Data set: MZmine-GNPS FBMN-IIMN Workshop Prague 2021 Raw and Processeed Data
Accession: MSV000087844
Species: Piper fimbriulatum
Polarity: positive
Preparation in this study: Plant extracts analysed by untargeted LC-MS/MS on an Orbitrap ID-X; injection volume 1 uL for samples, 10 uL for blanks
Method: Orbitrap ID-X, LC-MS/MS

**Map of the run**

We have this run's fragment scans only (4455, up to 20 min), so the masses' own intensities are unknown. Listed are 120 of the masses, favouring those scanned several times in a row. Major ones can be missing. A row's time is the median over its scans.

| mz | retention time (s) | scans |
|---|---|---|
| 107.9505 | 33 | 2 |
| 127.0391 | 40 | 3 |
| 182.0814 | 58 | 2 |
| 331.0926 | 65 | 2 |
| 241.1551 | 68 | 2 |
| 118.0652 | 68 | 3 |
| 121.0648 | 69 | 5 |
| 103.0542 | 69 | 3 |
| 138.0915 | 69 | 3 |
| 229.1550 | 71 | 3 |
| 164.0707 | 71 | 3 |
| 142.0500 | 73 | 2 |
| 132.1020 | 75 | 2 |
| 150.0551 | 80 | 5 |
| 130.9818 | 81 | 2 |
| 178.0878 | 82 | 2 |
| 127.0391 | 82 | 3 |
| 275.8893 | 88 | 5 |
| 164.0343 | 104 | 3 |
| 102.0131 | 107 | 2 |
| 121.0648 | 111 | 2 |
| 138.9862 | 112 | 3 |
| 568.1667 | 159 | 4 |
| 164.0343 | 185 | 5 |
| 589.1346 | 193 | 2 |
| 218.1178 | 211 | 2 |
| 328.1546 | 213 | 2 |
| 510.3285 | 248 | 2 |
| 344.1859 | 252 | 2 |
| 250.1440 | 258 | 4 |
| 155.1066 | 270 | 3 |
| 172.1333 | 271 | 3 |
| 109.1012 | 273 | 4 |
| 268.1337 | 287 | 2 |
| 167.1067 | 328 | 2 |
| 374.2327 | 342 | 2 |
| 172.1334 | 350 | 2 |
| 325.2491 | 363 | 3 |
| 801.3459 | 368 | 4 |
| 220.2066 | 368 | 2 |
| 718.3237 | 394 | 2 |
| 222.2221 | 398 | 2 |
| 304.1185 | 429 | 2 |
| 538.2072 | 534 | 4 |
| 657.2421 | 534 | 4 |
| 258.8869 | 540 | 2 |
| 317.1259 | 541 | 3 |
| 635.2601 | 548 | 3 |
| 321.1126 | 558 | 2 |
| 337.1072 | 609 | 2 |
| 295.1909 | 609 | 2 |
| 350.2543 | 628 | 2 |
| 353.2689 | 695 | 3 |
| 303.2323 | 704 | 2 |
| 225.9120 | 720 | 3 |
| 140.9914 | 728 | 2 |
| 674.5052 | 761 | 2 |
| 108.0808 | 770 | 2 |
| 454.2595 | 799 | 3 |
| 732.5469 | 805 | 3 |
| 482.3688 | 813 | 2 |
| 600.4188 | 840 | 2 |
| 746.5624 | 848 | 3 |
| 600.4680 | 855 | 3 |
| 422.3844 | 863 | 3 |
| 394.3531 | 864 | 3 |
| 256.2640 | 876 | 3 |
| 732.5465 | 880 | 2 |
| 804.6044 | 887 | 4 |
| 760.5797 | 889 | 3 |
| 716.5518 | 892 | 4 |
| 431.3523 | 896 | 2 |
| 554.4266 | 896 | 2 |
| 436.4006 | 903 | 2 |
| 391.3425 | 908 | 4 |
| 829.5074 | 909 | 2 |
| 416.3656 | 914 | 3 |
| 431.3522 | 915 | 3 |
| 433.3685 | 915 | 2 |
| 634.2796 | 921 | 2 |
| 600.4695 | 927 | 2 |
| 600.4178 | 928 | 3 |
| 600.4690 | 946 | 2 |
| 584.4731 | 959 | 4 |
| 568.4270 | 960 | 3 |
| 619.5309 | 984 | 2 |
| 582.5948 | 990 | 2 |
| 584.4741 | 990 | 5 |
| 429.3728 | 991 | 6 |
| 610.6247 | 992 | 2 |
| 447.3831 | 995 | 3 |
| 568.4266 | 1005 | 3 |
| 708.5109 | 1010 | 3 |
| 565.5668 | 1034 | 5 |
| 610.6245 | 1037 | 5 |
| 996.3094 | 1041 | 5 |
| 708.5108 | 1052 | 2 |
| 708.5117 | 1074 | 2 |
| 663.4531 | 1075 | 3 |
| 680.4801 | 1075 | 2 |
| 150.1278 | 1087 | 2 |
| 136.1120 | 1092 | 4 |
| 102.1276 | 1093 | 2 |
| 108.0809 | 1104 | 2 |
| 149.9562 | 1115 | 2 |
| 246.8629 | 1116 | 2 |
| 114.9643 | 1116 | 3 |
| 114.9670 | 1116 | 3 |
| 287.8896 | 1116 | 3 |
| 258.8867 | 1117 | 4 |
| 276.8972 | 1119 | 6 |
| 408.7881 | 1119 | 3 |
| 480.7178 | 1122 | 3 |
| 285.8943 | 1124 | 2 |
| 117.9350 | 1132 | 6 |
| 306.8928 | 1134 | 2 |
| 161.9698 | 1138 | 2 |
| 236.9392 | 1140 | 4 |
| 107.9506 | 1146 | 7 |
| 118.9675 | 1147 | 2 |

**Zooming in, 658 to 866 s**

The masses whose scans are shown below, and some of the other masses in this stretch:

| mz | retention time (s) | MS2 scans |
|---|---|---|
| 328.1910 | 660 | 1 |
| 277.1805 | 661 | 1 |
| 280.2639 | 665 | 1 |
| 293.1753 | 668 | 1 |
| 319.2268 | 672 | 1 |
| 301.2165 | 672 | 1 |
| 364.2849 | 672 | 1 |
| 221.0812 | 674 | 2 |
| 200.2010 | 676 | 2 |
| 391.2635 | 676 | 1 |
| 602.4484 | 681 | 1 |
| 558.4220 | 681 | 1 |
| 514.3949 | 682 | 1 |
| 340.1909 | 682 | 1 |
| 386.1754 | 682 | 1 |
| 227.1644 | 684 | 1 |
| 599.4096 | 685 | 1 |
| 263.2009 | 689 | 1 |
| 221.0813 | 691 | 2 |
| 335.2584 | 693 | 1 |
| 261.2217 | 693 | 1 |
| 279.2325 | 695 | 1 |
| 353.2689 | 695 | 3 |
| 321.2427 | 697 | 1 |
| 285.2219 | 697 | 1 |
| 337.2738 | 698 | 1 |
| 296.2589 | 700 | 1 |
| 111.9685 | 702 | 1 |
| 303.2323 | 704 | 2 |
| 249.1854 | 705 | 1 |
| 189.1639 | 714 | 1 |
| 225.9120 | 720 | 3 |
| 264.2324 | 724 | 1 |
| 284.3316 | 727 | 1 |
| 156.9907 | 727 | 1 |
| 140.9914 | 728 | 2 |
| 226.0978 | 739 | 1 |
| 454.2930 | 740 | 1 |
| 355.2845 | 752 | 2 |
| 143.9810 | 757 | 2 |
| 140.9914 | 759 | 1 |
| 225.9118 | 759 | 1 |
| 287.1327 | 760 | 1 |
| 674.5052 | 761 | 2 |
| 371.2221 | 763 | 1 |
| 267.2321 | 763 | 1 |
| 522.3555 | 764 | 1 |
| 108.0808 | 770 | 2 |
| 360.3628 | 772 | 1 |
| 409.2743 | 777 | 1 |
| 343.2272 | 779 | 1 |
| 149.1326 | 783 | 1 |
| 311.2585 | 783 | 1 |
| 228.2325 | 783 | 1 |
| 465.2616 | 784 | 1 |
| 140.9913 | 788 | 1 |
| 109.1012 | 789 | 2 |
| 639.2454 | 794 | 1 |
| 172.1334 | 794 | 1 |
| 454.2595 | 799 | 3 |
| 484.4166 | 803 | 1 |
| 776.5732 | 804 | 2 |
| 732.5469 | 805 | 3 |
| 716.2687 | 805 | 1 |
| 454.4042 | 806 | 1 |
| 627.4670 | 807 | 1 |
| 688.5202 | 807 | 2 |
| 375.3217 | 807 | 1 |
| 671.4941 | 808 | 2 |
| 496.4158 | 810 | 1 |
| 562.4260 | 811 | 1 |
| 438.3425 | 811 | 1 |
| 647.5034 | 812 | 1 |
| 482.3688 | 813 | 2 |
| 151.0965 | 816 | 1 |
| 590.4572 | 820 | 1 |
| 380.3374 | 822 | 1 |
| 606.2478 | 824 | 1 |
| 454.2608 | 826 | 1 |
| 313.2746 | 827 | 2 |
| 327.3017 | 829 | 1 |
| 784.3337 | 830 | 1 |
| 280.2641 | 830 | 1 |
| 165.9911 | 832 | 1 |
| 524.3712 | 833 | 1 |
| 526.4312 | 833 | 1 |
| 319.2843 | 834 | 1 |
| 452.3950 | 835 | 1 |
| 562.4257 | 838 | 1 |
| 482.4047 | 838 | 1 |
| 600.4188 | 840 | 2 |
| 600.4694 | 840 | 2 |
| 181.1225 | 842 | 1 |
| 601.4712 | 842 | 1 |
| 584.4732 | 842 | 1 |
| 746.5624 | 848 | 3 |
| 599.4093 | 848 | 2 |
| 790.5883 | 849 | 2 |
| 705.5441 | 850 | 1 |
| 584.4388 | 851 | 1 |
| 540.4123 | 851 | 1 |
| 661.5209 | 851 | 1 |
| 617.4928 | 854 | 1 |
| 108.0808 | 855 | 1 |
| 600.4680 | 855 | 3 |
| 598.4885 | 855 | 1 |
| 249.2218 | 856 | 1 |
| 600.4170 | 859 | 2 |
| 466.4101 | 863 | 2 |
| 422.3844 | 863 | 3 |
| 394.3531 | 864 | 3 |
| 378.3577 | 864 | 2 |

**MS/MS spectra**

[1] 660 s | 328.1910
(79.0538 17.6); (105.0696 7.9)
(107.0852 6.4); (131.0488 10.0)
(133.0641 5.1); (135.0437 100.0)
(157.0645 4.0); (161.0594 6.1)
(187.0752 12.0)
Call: The ion is C20H26NO3+. Class: Benzodioxoles.
Annotated peaks: 79.0538 C6H7+; 105.0696 C8H9+; 107.0852 C8H11+; 131.0488 C9H7O+; 133.0641 C9H9O+; 135.0437 C8H7O2+; 157.0645 C11H9O+; 161.0594 C10H9O2+; 187.0752 C12H11O2+

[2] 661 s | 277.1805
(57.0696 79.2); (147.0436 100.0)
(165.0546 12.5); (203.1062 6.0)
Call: [M+H]+ of C17H24O3; best candidate, uncertain: 3,5-Di-tert-butyl-4-hydroxycinnamic acid, (E)-, CC(C)(C)c1cc(C=CC(=O)O)cc(C(C)(C)C)c1O.
Structure candidates for C17H24O3 [M+H]+, most likely first: 3,5-Di-tert-butyl-4-hydroxycinnamic acid, (E)-, CC(C)(C)c1cc(C=CC(=O)O)cc(C(C)(C)C)c1O (0.68); something else (0.32)
Annotated peaks: 57.0696 C4H9+; 147.0436 C9H7O2+; 165.0546 C9H9O3+; 203.1062 C13H15O2+ (loss of C4H10O)

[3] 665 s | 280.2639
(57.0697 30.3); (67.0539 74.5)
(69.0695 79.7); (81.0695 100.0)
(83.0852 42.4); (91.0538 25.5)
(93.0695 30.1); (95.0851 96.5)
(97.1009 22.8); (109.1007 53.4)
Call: The ion is C18H34NO+. Class: Fatty Acyls.
Annotated peaks: 57.0697 C4H9+; 67.0539 C5H7+; 69.0695 C5H9+; 81.0695 C6H9+; 83.0852 C6H11+; 91.0538 C7H7+; 93.0695 C7H9+; 95.0851 C7H11+; 97.1009 C7H13+; 109.1007 C8H13+

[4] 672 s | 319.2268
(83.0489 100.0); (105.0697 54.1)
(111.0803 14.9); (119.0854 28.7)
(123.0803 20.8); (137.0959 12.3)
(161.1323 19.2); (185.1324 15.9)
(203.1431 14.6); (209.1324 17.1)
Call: Ion C20H31O3+, likely [M+H]+ of C20H30O3; structure open.
Annotated peaks: 83.0489 C5H7O+; 105.0697 C8H9+; 111.0803 C7H11O+; 119.0854 C9H11+; 123.0803 C8H11O+; 137.0959 C9H13O+; 161.1323 C12H17+; 185.1324 C14H17+; 203.1431 C14H19O+

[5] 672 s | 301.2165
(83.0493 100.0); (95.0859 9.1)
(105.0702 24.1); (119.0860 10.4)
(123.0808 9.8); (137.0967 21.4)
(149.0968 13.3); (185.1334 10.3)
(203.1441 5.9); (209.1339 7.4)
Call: Appears at about the same time as scan 4, and the two masses fit one molecule, C20H30O3, as [M+H]+ there and [M+H-H2O]+ here. That would make the ion C20H29O2+.
Annotated peaks: 83.0493 C5H7O+; 95.0859 C7H11+; 105.0702 C8H9+; 119.0860 C9H11+; 123.0808 C8H11O+; 137.0967 C9H13O+

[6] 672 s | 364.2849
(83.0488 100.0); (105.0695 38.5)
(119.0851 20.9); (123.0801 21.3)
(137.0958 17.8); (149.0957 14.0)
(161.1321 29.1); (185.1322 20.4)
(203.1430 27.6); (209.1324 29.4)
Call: The ion is C22H38NO3+.
Annotated peaks: 83.0488 C5H7O+; 105.0695 C8H9+; 119.0851 C9H11+; 123.0801 C8H11O+; 137.0958 C9H13O+; 149.0957 C10H13O+; 161.1321 C12H17+; 185.1322 C14H17+; 203.1430 C14H19O+

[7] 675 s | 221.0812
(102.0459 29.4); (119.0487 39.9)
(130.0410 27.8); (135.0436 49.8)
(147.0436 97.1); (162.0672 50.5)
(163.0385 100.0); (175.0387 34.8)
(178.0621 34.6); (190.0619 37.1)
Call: Level 2: 3,4,5-Trimethoxycinnamic acid | C12H14O5 | [M+H-H2O]+ | COc1cc(C=CC(=O)O)cc(OC)c1OC. (Phenylpropanoids and polyketides / Cinnamic acids and derivatives).
Annotated peaks: 102.0459 C8H6+•; 119.0487 C8H7O+; 130.0410 C9H6O+•; 135.0436 C8H7O2+ (loss of C4H6O2); 147.0436 C9H7O2+ coumaroyl acylium; 162.0672 C10H10O2+•; 163.0385 C9H7O3+ caffeoyl acylium; 175.0387 C10H7O3+ (loss of C2H6O); 178.0621 C10H10O3+•; 190.0619 C11H10O3+•

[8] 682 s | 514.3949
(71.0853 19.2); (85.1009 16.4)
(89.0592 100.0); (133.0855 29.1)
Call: Ion C25H56NO9+, likely [M+NH4]+ of C25H52O9; structure open. Class: Organooxygen compounds.
Structure candidates for C25H52O9 [M+NH4]+, most likely first: CCCCCCCCCOCCOCCOCCOCCOCCOCCOCCOCCO (0.46); CC(C)CCCCCCOCCOCCOCCOCCOCCOCCOCCOCCO (in silico) (0.03); something else (0.51)
Annotated peaks: 71.0853 C5H11+; 85.1009 C6H13+; 89.0592 C4H9O2+; 133.0855 C6H13O3+

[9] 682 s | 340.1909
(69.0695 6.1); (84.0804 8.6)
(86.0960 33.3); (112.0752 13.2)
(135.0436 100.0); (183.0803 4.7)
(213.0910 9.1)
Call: The ion is C21H26NO3+. Class: Benzodioxoles.
Annotated peaks: 69.0695 C5H9+; 84.0804 C5H10N+; 86.0960 C5H12N+; 112.0752 C6H10NO+; 135.0436 C8H7O2+; 183.0803 C13H11O+; 213.0910 C14H13O2+

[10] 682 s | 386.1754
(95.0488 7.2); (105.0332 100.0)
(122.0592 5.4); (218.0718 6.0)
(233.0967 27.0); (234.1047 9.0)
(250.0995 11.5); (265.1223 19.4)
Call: The ion is C25H24NO3+.
Annotated peaks: 95.0488 C6H7O+; 105.0332 C7H5O+; 122.0592 C7H8NO+; 265.1223 C18H17O2+

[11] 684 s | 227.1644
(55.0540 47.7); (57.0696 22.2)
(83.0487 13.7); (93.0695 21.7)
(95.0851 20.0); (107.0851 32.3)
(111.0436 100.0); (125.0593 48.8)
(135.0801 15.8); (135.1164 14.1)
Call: Ion C13H23O3+, likely [M+H]+ of C13H22O3; structure open.
Annotated peaks: 55.0540 C4H7+; 57.0696 C4H9+; 83.0487 C5H7O+; 93.0695 C7H9+; 95.0851 C7H11+; 107.0851 C8H11+; 111.0436 C6H7O2+; 125.0593 C7H9O2+; 135.1164 C10H15+ (loss of C3H8O3)

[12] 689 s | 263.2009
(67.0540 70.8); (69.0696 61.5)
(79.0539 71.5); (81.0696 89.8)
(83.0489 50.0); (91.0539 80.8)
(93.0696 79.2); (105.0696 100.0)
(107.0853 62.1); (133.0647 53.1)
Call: The ion is C17H27O2+.
Annotated peaks: 67.0540 C5H7+; 69.0696 C5H9+; 79.0539 C6H7+; 81.0696 C6H9+; 83.0489 C5H7O+; 91.0539 C7H7+; 93.0696 C7H9+; 105.0696 C8H9+; 107.0853 C8H11+; 133.0647 C9H9O+

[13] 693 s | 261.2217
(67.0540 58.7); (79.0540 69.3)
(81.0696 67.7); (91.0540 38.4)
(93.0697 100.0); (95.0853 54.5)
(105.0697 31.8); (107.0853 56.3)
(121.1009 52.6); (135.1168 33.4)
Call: The ion is C18H29O+.
Annotated peaks: 67.0540 C5H7+; 79.0540 C6H7+; 81.0696 C6H9+; 91.0540 C7H7+; 93.0697 C7H9+; 95.0853 C7H11+; 105.0697 C8H9+; 107.0853 C8H11+; 121.1009 C9H13+; 135.1168 C10H15+

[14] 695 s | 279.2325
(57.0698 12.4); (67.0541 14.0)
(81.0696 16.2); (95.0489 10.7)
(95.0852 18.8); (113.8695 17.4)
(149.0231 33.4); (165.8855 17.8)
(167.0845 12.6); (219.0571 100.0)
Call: The ion is C18H31O2+. Some main peaks are unassigned, so the spectrum may be mixed.

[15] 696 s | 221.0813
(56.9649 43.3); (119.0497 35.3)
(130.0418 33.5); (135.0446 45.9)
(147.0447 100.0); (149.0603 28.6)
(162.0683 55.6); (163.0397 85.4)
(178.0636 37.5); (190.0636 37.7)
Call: No confident formula. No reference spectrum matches.

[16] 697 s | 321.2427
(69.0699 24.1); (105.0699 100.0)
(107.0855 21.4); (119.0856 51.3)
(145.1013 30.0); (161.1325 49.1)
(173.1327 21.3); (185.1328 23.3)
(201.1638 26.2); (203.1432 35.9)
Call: Ion C20H33O3+, likely [M+H]+ of C20H32O3; structure open.
Annotated peaks: 69.0699 C5H9+; 105.0699 C8H9+; 107.0855 C8H11+; 119.0856 C9H11+; 145.1013 C11H13+; 161.1325 C12H17+; 173.1327 C13H17+; 201.1638 C15H21+; 203.1432 C14H19O+

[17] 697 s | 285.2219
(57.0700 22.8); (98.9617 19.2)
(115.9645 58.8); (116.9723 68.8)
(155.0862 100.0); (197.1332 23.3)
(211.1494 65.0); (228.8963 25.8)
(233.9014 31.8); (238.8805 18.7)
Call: The ion is C20H29O+. Another ion of the same compound would help confirm this. Some main peaks are unassigned, so the spectrum may be mixed.

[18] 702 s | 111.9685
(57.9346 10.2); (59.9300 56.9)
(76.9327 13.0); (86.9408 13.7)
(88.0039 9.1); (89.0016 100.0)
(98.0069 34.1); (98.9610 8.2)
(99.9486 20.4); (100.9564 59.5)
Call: Likely inorganic or metal-containing ion.

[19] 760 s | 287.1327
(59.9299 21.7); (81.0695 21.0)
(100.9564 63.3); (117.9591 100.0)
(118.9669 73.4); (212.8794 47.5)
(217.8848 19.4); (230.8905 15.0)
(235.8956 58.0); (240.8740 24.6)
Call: Fragments with one fitting formula: 81.0695 C6H9+. No confident formula. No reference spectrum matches.

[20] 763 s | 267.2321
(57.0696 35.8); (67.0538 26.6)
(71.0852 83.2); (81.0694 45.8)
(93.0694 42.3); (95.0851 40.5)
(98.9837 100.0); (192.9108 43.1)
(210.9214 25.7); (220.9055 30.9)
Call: Ion formula probably C17H31O2+.
Annotated peaks: 57.0696 C4H9+; 67.0538 C5H7+; 71.0852 C5H11+; 81.0694 C6H9+; 93.0694 C7H9+; 95.0851 C7H11+

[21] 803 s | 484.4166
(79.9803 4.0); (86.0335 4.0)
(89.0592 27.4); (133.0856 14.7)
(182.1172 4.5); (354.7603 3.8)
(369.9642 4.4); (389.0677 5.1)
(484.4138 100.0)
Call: Fragments with one fitting formula: 133.0856 C6H13O3+, 89.0592 C4H9O2+. Often a marker: 133.0856 (polyethylene glycol unit), 89.0592 (polyethylene glycol unit); isomers are possible. No confident formula. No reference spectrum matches.

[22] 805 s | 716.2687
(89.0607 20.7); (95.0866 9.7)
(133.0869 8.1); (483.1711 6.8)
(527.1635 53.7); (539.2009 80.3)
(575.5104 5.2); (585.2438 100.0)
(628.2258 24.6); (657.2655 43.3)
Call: Candidate ion formulas, none certain: C32H47NO15P+, score 0.14. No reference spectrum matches.

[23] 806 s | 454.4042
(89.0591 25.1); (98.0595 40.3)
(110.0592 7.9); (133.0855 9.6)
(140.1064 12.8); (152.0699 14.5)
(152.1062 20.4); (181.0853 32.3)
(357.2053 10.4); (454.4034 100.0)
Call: Fragments with one fitting formula: 140.1064 C8H14NO+, 133.0855 C6H13O3+, 98.0595 C5H8NO+, 89.0591 C4H9O2+. Often a marker: 133.0855 (polyethylene glycol unit), 89.0591 (polyethylene glycol unit); isomers are possible. No confident formula. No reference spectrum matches.

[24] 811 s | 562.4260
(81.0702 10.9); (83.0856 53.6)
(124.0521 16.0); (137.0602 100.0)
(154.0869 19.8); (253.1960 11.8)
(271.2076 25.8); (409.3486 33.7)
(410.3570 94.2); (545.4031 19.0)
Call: Fragments with one fitting formula: 83.0856 C6H11+, 81.0702 C6H9+. No confident formula. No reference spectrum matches.

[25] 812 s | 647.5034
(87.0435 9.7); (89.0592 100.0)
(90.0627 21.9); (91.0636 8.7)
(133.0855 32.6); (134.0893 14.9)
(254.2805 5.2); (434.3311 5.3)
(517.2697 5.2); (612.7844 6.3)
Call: Fragments with one fitting formula: 133.0855 C6H13O3+, 89.0592 C4H9O2+, 87.0435 C4H7O2+. Often a marker: 133.0855 (polyethylene glycol unit), 89.0592 (polyethylene glycol unit); isomers are possible. No confident formula. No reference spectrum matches.

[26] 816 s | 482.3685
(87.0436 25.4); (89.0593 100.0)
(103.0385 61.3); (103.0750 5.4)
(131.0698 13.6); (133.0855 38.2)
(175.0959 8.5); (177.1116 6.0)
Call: Ion C24H52NO8+, likely [M+NH4]+ of C24H48O8; structure open. Class: Carboxylic acids and derivatives.
Annotated peaks: 87.0436 C4H7O2+; 89.0593 C4H9O2+; 103.0385 C4H7O3+; 103.0750 C5H11O2+; 131.0698 C6H11O3+; 133.0855 C6H13O3+; 175.0959 C8H15O4+; 177.1116 C8H17O4+

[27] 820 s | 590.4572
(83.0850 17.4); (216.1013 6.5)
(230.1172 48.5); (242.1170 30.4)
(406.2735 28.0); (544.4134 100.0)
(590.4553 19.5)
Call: Neutral losses: C2H6O to 544.4134. Candidate ion formulas, none certain: C39H60NO3+, score 0.80. Assuming C39H60NO3+: fragment formulas: 544.4134 C37H54NO2+, 406.2735 C27H36NO2+, 242.1170 C15H16NO2+, 230.1172 C14H16NO2+, 216.1013 C13H14NO2+, 83.0850 C6H11+. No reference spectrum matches.

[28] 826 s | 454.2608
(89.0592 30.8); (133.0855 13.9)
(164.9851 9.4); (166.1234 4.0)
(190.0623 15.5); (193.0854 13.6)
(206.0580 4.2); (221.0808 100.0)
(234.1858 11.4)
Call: Fragments with one fitting formula: 133.0855 C6H13O3+, 89.0592 C4H9O2+. Often a marker: 89.0592 (polyethylene glycol unit); isomers are possible. No confident formula. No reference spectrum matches.

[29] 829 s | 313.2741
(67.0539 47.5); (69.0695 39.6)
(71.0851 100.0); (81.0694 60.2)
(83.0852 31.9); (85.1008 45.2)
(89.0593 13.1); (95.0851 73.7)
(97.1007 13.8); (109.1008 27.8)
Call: The ion is C19H37O3+. Class: Glycerolipids.
Annotated peaks: 67.0539 C5H7+; 69.0695 C5H9+; 71.0851 C5H11+; 81.0694 C6H9+; 83.0852 C6H11+; 85.1008 C6H13+; 95.0851 C7H11+; 97.1007 C7H13+; 109.1008 C8H13+

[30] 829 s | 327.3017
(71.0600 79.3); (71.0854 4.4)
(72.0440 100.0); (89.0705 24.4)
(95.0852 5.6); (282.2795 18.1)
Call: Ion C19H39N2O2+, likely [M+H]+ of C19H38N2O2; structure open.
Structure candidates for C19H38N2O2 [M+H]+, most likely first: CCCCCCCCCCCCCCCC(=O)NCCNC=O (in silico) (0.07); N-(3-amino-3-oxopropyl)hexadecanamide, CCCCCCCCCCCCCCCC(=O)NCCC(N)=O (0.04); something else (0.89)
Annotated peaks: 71.0600 C3H7N2+; 71.0854 C5H11+; 72.0440 C3H6NO+; 89.0705 C3H9N2O+; 95.0852 C7H11+; 282.2795 C18H36NO+ (loss of CH3NO)

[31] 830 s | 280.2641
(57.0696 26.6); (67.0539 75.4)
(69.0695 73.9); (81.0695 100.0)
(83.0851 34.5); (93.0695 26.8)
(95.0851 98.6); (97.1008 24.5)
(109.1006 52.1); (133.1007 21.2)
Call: The ion is C18H34NO+. Class: Fatty Acyls.
Annotated peaks: 57.0696 C4H9+; 67.0539 C5H7+; 69.0695 C5H9+; 81.0695 C6H9+; 83.0851 C6H11+; 93.0695 C7H9+; 95.0851 C7H11+; 97.1008 C7H13+; 109.1006 C8H13+; 133.1007 C10H13+

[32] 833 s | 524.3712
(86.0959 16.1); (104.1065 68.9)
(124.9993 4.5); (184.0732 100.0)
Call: Fragments are those of a lysophosphatidylcholine. Mass fits LPC 18:0, C26H54NO7P, as [M+H]+.
Annotated peaks: 86.0959 C5H12N+; 104.1065 C5H14NO+; 124.9993 C2H6O4P+; 184.0732 C5H15NO4P+

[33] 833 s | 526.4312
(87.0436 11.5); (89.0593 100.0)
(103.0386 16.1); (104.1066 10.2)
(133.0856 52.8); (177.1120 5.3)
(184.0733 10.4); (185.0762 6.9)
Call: Ion C27H60NO8+, likely [M+NH4]+ of C27H56O8; structure open. Class: Organooxygen compounds.
Structure candidates for C27H56O8 [M+NH4]+, most likely first: CCCCCCCCCCCCCOCCOCCOCCOCCOCCOCCOCCO (0.53); something else (0.47)
Annotated peaks: 87.0436 C4H7O2+; 103.0386 C4H7O3+

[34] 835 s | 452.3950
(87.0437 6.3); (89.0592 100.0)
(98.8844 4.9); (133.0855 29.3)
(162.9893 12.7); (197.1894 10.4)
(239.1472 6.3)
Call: Ion C24H54NO6+, likely [M+NH4]+ of C24H50O6; structure open. Class: Organooxygen compounds.
Structure candidates for C24H50O6 [M+NH4]+, most likely first: CCCCCCCCCCCCCCOCCOCCOCCOCCOCCO (0.63); something else (0.37)
Annotated peaks: 87.0437 C4H7O2+; 197.1894 C13H25O+

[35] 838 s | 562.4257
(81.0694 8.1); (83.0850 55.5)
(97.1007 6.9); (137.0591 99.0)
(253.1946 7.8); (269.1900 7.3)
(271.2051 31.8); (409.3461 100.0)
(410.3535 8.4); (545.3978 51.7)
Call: The ion is C37H56NO3+.
Annotated peaks: 81.0694 C6H9+; 83.0850 C6H11+; 97.1007 C7H13+; 137.0591 C8H9O2+; 253.1946 C19H25+; 269.1900 C19H25O+; 271.2051 C19H27O+; 409.3461 C29H45O+; 545.3978 C37H53O3+ (loss of NH3)

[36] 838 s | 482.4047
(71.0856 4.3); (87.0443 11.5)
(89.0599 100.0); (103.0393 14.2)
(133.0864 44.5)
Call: Ion C25H56NO7+, likely [M+NH4]+ of C25H52O7; structure open. Class: Organooxygen compounds.
Structure candidates for C25H52O7 [M+NH4]+, most likely first: CCCCCCCCCCCCCOCCOCCOCCOCCOCCOCCO (0.51); CC(C)CCCCCCCCCCOCCOCCOCCOCCOCCOCCO (0.04); something else (0.45)
Annotated peaks: 71.0856 C5H11+; 87.0443 C4H7O2+; 103.0393 C4H7O3+

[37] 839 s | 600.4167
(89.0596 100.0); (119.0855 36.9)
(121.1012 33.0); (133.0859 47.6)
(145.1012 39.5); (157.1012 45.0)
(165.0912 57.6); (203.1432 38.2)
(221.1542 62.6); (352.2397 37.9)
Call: Fragments with one fitting formula: 165.0912 C10H13O2+, 157.1012 C12H13+, 145.1012 C11H13+, 133.0859 C6H13O3+, 121.1012 C9H13+, 119.0855 C9H11+, 89.0596 C4H9O2+. Often a marker: 133.0859 (polyethylene glycol unit), 89.0596 (polyethylene glycol unit); isomers are possible. No confident formula. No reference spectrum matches.

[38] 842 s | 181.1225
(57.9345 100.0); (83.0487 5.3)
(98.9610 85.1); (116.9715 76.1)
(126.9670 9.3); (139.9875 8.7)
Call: Ion formula probably C11H17O2+. The call may need more than this one scan. Some main peaks are unassigned, so the spectrum may be mixed.

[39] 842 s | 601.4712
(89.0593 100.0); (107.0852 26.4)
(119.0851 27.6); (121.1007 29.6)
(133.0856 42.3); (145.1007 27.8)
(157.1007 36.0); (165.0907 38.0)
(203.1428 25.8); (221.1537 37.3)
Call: [M+NH4]+ of C30H62O10; a weak lead is Polidocanol, CCCCCCCCCCCCOCCOCCOCCOCCOCCOCCOCCOCCOCCO or something close to it. What was isolated is the M+1 isotope of that ion.

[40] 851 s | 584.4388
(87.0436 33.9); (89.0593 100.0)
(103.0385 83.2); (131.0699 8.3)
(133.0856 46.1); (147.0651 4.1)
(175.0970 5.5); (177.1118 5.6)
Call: Ion C29H62NO10+, likely [M+NH4]+ of C29H58O10; structure open. Class: Carboxylic acids and derivatives.
Structure candidates for C29H58O10 [M+NH4]+, most likely first: CCCCCCCCCCCCCOCCOCCOCCOCCOCCOCCOCCOCC(=O)O (0.24); something else (0.76)
Annotated peaks: 87.0436 C4H7O2+; 89.0593 C4H9O2+; 103.0385 C4H7O3+; 131.0699 C6H11O3+; 133.0856 C6H13O3+; 147.0651 C6H11O4+; 177.1118 C8H17O4+

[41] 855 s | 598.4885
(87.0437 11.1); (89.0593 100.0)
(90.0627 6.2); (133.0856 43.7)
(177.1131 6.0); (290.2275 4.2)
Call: [M+NH4]+ of C31H64O9; a weak lead is CCCCCCCCCCCCCCCOCCOCCOCCOCCOCCOCCOCCOCCO or something close to it.
Annotated peaks: 87.0437 C4H7O2+

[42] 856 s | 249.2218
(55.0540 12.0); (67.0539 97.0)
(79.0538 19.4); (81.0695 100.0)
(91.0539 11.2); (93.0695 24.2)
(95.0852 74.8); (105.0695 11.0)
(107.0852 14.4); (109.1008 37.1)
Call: The ion is C17H29O+.
Annotated peaks: 55.0540 C4H7+; 67.0539 C5H7+; 79.0538 C6H7+; 81.0695 C6H9+; 91.0539 C7H7+; 93.0695 C7H9+; 95.0852 C7H11+; 105.0695 C8H9+; 107.0852 C8H11+; 109.1008 C8H13+

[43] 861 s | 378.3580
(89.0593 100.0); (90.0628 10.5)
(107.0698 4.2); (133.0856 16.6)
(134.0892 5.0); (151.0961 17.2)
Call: Ion C21H48NO4+, likely [M+NH4]+ of C21H44O4; structure open. Class: Organooxygen compounds.
Structure candidates for C21H44O4 [M+NH4]+, most likely first: 2-[2-(2-pentadecoxyethoxy)ethoxy]ethanol, CCCCCCCCCCCCCCCOCCOCCOCCO (0.48); something else (0.52)
Annotated peaks: 107.0698 C4H11O3+; 151.0961 C6H15O4+

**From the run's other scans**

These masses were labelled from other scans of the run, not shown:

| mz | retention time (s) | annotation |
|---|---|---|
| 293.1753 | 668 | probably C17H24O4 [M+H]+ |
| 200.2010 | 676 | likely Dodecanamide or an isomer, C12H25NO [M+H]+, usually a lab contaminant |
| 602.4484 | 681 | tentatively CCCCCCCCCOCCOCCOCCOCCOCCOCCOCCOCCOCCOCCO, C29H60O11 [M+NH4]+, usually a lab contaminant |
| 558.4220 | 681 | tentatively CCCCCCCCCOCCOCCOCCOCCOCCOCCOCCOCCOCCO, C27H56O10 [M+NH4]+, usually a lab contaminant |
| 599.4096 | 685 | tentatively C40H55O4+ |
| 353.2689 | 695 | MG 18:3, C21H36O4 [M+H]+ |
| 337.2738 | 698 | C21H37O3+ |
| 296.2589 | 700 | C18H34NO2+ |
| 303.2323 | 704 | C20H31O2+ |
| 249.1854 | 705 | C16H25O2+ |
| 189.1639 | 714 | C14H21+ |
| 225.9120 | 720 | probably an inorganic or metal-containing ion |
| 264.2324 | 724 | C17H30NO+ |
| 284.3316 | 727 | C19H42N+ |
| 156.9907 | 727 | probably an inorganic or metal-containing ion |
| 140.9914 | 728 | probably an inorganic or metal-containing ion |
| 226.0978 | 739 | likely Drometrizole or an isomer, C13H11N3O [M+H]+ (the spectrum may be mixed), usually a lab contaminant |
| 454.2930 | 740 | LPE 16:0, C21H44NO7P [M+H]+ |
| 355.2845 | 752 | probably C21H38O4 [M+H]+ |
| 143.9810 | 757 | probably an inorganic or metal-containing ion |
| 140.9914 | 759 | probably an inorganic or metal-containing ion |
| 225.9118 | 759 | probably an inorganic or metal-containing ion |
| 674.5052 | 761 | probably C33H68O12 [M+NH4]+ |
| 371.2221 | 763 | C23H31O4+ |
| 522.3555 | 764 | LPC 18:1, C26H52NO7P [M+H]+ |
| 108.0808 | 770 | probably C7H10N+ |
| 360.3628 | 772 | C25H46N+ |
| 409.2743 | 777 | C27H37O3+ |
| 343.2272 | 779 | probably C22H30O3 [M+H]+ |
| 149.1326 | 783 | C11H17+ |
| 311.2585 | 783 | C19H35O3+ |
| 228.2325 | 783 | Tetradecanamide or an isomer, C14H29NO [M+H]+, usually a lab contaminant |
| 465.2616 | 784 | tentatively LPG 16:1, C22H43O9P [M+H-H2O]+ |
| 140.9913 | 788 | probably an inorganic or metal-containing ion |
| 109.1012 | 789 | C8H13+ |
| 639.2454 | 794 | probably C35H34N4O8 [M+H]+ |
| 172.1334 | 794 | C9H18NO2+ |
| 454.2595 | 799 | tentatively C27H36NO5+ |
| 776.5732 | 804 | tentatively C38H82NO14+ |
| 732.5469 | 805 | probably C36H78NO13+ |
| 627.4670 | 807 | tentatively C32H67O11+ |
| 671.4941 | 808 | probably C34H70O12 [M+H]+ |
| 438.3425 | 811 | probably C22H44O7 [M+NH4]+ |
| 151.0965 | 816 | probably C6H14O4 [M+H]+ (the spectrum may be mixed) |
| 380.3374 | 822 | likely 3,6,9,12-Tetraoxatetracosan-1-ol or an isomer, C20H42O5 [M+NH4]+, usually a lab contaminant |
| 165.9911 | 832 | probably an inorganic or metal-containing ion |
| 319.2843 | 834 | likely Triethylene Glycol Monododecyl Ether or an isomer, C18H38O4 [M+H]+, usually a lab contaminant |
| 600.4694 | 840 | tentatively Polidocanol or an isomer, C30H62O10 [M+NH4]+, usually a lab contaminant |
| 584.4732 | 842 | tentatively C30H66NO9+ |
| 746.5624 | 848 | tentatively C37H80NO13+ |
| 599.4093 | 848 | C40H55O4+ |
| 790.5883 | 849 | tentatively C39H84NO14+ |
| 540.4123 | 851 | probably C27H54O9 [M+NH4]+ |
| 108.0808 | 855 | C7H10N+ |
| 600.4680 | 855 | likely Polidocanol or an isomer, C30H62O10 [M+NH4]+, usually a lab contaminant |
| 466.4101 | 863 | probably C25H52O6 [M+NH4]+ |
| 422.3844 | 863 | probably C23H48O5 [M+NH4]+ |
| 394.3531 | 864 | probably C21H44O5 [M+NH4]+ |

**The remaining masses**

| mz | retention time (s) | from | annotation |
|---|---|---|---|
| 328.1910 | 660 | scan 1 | C20H26NO3+ |
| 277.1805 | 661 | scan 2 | tentatively 3,5-Di-tert-butyl-4-hydroxycinnamic acid, (E)-, C17H24O3 [M+H]+, usually a lab contaminant |
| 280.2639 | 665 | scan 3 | C18H34NO+ |
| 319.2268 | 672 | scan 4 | probably C20H30O3 [M+H]+ |
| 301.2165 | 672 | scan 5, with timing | probably [M+H-H2O]+ of the molecule that gives 319.2268 (C20H30O3) |
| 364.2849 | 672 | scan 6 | C22H38NO3+ |
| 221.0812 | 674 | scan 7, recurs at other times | putatively 3,4,5-Trimethoxycinnamic acid, C12H14O5 [M+H-H2O]+ (perhaps background, or a peak's tail) |
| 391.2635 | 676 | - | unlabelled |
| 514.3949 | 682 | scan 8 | probably C25H52O9 [M+NH4]+ |
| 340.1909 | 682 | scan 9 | C21H26NO3+ |
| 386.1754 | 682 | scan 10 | C25H24NO3+ |
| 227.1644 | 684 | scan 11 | probably C13H22O3 [M+H]+ |
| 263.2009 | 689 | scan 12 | C17H27O2+ |
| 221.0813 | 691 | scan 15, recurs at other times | unlabelled (perhaps background, or a peak's tail) |
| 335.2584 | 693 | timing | probably [M+H-H2O]+ of the molecule that gives 353.2689 (MG 18:3) |
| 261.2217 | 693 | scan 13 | C18H29O+ |
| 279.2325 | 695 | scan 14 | probably C18H31O2+ (the spectrum may be mixed) |
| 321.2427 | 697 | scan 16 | probably C20H32O3 [M+H]+ |
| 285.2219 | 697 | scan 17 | probably C20H29O+ (the spectrum may be mixed) |
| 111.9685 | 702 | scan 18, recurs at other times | probably an inorganic or metal-containing ion (perhaps background, or a peak's tail) |
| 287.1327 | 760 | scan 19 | unlabelled |
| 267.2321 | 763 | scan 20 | tentatively C17H31O2+ |
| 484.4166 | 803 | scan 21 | unlabelled |
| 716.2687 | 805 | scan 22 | unlabelled |
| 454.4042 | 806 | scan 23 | unlabelled |
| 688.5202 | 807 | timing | probably [M+NH4]+ of the molecule that gives 671.4941 (C34H70O12) |
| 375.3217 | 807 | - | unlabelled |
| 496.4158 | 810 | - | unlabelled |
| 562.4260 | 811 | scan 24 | unlabelled |
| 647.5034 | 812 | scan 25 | unlabelled |
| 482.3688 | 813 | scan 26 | probably C24H48O8 [M+NH4]+ |
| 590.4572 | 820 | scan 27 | unlabelled |
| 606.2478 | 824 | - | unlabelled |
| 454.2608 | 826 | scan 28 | unlabelled |
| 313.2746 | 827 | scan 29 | C19H37O3+ |
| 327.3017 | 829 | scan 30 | probably C19H38N2O2 [M+H]+ |
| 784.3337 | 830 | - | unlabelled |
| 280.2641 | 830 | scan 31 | C18H34NO+ |
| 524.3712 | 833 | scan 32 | LPC 18:0, C26H54NO7P [M+H]+ |
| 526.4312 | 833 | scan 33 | probably C27H56O8 [M+NH4]+ |
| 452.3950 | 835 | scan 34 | probably C24H50O6 [M+NH4]+ |
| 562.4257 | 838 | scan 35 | C37H56NO3+ |
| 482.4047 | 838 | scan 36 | probably C25H52O7 [M+NH4]+ |
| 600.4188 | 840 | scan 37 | unlabelled |
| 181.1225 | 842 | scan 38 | tentatively C11H17O2+ (the spectrum may be mixed) |
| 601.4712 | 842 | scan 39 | perhaps an isotope peak of C30H66NO10+ |
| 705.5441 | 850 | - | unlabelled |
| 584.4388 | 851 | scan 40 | probably C29H58O10 [M+NH4]+ |
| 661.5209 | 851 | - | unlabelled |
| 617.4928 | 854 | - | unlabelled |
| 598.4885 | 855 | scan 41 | tentatively CCCCCCCCCCCCCCCOCCOCCOCCOCCOCCOCCOCCOCCO or an isomer, C31H64O9 [M+NH4]+, usually a lab contaminant |
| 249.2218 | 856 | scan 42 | C17H29O+ |
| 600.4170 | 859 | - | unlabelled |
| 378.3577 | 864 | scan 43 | probably C21H44O4 [M+NH4]+ |

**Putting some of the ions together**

- At 672 s, 2 masses probably come from one molecule, C20H30O3: 319.2268 [M+H]+ and 301.2165 [M+H-H2O]+.
- At 695 s, 2 masses probably come from one molecule, MG 18:3 (C21H36O4): 353.2689 [M+H]+ and 335.2584 [M+H-H2O]+.
- At 808 s, 2 masses probably come from one molecule, C34H70O12: 671.4941 [M+H]+ and 688.5202 [M+NH4]+.